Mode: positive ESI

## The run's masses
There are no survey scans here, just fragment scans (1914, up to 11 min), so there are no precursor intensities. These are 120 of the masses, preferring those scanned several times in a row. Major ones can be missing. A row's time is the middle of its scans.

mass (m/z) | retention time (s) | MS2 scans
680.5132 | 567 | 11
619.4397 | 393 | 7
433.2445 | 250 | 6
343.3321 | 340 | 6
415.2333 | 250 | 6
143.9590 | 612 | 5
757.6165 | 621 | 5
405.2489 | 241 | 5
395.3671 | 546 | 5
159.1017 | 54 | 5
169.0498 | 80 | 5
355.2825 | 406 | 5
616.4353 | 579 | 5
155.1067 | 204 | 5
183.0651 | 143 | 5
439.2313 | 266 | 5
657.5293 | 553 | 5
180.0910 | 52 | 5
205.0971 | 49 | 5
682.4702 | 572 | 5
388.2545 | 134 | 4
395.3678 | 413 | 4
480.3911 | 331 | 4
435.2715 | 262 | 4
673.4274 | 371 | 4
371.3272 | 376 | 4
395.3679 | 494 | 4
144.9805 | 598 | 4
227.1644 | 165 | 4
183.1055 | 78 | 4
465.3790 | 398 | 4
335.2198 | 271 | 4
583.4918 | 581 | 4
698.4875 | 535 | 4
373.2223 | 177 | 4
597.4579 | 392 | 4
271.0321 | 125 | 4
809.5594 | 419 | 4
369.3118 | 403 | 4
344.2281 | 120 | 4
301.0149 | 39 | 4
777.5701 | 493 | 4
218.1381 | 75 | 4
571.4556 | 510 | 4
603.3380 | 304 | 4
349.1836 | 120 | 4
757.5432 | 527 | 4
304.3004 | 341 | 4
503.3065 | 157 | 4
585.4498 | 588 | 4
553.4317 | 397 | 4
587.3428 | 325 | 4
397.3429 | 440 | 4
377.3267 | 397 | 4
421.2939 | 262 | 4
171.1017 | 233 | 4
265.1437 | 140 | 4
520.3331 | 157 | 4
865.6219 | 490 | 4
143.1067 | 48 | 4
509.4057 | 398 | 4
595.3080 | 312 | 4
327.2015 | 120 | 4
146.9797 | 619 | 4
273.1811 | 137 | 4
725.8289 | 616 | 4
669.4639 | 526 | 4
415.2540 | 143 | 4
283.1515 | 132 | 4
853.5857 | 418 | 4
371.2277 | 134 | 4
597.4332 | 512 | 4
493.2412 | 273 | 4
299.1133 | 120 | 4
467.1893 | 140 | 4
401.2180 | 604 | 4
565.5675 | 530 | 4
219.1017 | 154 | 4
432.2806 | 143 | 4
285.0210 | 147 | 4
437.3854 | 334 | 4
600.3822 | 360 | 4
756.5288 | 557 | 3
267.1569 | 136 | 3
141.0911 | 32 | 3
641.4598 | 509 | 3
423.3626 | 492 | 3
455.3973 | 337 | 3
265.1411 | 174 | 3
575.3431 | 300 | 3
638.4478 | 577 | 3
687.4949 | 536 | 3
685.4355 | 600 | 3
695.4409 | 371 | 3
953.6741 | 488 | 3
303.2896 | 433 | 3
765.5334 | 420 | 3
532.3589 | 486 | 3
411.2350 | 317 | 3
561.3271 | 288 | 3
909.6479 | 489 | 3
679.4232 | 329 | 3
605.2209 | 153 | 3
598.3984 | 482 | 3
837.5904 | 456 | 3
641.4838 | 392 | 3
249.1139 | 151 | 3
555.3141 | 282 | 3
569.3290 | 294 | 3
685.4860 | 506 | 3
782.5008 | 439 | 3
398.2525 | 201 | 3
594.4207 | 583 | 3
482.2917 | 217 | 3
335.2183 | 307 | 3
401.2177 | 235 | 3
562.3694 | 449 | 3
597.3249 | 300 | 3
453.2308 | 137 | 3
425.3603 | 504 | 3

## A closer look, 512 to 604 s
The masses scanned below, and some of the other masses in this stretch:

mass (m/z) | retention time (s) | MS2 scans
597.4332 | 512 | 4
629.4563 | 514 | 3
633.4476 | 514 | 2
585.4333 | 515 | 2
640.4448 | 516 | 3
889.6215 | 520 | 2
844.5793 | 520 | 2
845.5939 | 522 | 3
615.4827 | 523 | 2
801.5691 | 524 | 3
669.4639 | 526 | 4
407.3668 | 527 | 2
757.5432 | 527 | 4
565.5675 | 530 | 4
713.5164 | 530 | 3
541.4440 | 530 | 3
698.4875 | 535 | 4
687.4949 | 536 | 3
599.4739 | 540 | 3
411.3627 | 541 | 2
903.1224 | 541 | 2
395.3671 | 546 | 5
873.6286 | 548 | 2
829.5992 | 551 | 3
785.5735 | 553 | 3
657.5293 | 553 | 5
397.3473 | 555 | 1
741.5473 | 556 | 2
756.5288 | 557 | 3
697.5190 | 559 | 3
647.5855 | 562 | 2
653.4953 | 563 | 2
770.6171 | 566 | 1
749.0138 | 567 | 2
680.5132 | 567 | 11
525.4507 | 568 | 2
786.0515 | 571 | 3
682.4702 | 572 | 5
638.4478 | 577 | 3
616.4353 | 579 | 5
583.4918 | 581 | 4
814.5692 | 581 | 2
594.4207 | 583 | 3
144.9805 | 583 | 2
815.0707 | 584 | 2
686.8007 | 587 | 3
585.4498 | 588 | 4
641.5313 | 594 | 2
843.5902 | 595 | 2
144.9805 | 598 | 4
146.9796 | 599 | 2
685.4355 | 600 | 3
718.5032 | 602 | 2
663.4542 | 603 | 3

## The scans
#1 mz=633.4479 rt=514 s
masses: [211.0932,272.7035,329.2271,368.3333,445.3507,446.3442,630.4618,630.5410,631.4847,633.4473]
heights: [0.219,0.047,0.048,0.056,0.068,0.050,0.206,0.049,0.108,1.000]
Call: Best ion formula, uncertain: C39H62NaO5+. This ion alone may not settle the call.

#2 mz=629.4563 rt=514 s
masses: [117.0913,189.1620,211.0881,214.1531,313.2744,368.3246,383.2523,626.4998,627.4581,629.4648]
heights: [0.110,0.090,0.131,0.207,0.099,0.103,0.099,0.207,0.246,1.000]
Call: By mass alone: 117.0913 C6H13O2+.

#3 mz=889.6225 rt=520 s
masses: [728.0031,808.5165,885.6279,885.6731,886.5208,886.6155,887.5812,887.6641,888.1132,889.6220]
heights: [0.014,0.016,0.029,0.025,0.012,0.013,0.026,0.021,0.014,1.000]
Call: Best ion formula, uncertain: C46H90NaO14+. A better scan would help confirm this.

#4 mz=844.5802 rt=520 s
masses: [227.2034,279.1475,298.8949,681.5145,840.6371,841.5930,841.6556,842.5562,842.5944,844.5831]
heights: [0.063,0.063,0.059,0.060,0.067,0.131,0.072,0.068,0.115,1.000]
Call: Best ion formula, uncertain: C47H84NNaO8P+. This ion alone may not settle the call.

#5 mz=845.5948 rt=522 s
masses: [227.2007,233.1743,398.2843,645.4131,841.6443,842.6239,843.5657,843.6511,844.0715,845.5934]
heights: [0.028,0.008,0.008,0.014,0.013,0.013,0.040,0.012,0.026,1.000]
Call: Best ion formula, uncertain: C44H86NaO13+. A better scan would help confirm this.

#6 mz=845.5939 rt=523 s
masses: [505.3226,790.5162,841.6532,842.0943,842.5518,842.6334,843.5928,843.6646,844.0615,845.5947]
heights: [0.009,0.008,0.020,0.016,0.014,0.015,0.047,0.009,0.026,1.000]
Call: Best ion formula, uncertain: C44H86NaO13+. A better scan would help confirm this.

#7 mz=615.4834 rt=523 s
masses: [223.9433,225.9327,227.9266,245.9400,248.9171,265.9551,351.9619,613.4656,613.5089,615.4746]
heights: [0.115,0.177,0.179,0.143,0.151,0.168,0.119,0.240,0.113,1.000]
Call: No annotation.

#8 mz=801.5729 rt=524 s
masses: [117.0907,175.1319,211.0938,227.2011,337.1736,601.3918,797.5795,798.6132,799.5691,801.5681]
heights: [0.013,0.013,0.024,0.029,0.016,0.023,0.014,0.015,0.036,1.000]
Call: Best ion formula, uncertain: C42H82NaO12+. A better scan would help confirm this.

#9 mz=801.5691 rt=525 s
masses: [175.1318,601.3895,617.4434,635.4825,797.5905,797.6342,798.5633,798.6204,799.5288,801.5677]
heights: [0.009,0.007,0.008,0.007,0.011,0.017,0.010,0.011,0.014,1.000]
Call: Best ion formula, uncertain: C42H82NaO12+. A better scan would help confirm this.

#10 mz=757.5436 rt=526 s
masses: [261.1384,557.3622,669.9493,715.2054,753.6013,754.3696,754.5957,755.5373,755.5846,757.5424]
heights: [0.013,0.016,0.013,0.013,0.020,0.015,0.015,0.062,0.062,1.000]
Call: Best ion formula, uncertain: C40H78NaO11+. This ion alone may not settle the call.

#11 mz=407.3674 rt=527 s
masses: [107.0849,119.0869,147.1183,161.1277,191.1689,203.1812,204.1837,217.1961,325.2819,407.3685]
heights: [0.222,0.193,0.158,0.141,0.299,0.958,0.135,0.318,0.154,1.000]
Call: Best ion formula, uncertain: C30H47+.

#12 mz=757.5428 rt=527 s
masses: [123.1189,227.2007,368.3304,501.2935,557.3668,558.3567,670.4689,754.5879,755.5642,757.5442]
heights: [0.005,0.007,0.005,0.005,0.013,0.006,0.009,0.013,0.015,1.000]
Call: Best ion formula, uncertain: C40H78NaO11+. This ion alone may not settle the call.

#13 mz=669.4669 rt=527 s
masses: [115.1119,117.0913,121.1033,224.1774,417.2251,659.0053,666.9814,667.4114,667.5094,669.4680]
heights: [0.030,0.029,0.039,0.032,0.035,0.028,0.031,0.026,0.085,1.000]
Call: By mass alone: 117.0913 C6H13O2+, 115.1119 C7H15O+.

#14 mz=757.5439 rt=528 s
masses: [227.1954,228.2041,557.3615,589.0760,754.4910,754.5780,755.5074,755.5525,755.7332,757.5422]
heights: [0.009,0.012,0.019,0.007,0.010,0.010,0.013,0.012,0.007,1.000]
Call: Best ion formula, uncertain: C40H78NaO11+. This ion alone may not settle the call.

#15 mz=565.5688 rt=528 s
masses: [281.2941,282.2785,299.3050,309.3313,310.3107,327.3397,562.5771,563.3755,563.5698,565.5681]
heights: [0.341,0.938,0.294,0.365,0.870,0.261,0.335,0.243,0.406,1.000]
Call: [M+H]+ of C36H72N2O2; a weak lead is N-[2-(hexadecanoylamino)ethyl]octadecanamide, CCCCCCCCCCCCCCCCCC(=O)NCCNC(=O)CCCCCCCCCCCCCCC or something close to it. A better scan would help confirm this.
Assigned peaks:
- 281.2941: C18H37N2+
- 282.2785: C18H36NO+
- 299.3050: C18H39N2O+
- 310.3107: C20H40NO+
- 565.5681: precursor

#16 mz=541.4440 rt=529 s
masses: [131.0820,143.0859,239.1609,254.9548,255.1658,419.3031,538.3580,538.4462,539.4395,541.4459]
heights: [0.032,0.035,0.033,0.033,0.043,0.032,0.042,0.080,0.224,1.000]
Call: By mass alone: 143.0859 C11H11+, 131.0820 C5H11N2O2+.

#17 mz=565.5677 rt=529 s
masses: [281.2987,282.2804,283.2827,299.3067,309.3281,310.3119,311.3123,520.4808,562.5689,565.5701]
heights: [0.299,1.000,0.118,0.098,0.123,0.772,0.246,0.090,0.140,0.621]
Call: Best ion formula, uncertain: C36H73N2O2+.
Possible structures for C36H72N2O2 [M+H]+ (probability):
- N-[2-(hexadecanoylamino)ethyl]octadecanamide, CCCCCCCCCCCCCCCCCC(=O)NCCNC(=O)CCCCCCCCCCCCCCC 0.21
- N-[4-(hexadecanoylamino)butyl]hexadecanamide, CCCCCCCCCCCCCCCC(=O)NCCCCNC(=O)CCCCCCCCCCCCCCC 0.04
- not listed 0.75
Assigned peaks:
- 282.2804: C18H36NO+
- 299.3067: C18H39N2O+
- 310.3119: C20H40NO+
- 565.5701: precursor

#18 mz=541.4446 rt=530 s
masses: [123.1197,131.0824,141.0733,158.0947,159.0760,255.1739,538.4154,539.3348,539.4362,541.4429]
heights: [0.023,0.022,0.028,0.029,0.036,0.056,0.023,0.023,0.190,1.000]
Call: By mass alone: 159.0760 C6H11N2O3+.

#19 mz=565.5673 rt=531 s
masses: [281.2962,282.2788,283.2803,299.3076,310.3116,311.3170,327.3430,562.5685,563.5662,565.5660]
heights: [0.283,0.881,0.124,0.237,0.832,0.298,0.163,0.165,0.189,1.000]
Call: C36H73N2O2+; most likely C36H72N2O2 as [M+H]+. No structure assigned.
Possible structures for C36H72N2O2 [M+H]+ (probability):
- N-[2-(hexadecanoylamino)ethyl]octadecanamide, CCCCCCCCCCCCCCCCCC(=O)NCCNC(=O)CCCCCCCCCCCCCCC 0.33
- N-[4-(hexadecanoylamino)butyl]hexadecanamide, CCCCCCCCCCCCCCCC(=O)NCCCCNC(=O)CCCCCCCCCCCCCCC 0.13
- not listed 0.54
Assigned peaks:
- 281.2962: C18H37N2+
- 282.2788: C18H36NO+
- 310.3116: C20H40NO+
- 565.5660: precursor

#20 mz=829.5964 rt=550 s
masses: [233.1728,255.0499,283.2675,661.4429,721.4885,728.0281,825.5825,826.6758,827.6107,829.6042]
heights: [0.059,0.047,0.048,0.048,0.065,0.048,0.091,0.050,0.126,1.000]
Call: Not annotated.

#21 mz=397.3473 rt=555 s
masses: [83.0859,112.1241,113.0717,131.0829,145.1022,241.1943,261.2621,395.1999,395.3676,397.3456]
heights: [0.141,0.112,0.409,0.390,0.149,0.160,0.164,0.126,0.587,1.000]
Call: Best ion formula, uncertain: C28H45O+. A better scan would help confirm this.

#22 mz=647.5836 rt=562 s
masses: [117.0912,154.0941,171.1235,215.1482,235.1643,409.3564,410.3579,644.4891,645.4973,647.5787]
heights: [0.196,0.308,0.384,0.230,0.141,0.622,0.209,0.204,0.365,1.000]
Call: By mass alone: 171.1235 C7H15N4O+, 117.0912 C6H13O2+.

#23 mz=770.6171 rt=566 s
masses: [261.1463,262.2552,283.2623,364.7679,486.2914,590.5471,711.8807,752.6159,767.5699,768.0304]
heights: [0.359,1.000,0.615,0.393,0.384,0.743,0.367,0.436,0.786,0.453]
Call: Best ion formula, uncertain: C44H84NO9+. A better scan would help confirm this.

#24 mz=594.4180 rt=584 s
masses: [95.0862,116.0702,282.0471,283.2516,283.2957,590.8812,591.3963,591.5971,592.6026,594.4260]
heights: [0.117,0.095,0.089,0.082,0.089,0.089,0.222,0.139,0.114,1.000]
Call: By mass alone: 116.0702 C5H10NO2+, 95.0862 C7H11+.

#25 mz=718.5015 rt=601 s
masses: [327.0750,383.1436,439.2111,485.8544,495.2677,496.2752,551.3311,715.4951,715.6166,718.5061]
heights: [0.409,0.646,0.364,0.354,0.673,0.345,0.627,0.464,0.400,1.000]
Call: Best ion formula, uncertain: C38H73NO9P+.

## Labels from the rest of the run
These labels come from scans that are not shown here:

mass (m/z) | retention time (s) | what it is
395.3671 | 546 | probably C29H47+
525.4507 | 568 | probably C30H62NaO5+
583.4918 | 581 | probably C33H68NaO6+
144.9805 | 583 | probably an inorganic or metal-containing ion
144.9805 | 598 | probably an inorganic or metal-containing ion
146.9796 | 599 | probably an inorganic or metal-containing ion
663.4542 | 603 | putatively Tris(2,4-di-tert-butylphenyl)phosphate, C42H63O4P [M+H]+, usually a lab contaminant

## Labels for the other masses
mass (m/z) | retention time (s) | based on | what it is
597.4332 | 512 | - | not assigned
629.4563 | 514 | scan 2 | not assigned
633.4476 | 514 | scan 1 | tentatively C39H62NaO5+
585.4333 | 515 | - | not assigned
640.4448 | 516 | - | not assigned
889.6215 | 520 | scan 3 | tentatively C46H90NaO14+
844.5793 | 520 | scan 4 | tentatively C47H84NNaO8P+
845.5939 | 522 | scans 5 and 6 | tentatively C44H86NaO13+
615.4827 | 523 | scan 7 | not assigned
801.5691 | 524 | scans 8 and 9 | tentatively C42H82NaO12+
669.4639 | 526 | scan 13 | not assigned
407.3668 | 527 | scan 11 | tentatively C30H47+
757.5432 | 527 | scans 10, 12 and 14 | tentatively C40H78NaO11+
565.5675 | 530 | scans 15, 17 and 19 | tentatively N-[2-(hexadecanoylamino)ethyl]octadecanamide or an isomer, C36H72N2O2 [M+H]+, usually a lab contaminant
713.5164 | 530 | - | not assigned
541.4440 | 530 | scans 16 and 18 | not assigned
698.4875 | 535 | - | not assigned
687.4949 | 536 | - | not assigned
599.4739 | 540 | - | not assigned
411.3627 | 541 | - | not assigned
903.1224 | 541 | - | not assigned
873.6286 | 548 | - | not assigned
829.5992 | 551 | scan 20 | not assigned
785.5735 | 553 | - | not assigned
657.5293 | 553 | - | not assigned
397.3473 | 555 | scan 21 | tentatively C28H45O+
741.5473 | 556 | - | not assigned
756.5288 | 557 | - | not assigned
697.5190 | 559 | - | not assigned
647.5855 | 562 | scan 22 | not assigned
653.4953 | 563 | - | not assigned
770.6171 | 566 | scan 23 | tentatively C44H84NO9+
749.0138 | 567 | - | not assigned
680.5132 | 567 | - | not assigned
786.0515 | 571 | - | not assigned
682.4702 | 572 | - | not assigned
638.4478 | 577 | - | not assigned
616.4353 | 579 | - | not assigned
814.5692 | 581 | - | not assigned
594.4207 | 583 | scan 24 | not assigned
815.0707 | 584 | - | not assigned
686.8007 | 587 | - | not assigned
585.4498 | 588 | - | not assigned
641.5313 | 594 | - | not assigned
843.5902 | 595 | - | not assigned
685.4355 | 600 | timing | probably [M+Na]+ of the molecule that gives 663.4542 (putatively Tris(2,4-di-tert-butylphenyl)phosphate), usually a lab contaminant
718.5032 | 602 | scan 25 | tentatively C38H73NO9P+

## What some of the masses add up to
- At 603 s, 2 masses probably come from one molecule, putatively Tris(2,4-di-tert-butylphenyl)phosphate (C42H63O4P), usually a lab contaminant: 663.4542 [M+H]+ and 685.4355 [M+Na]+.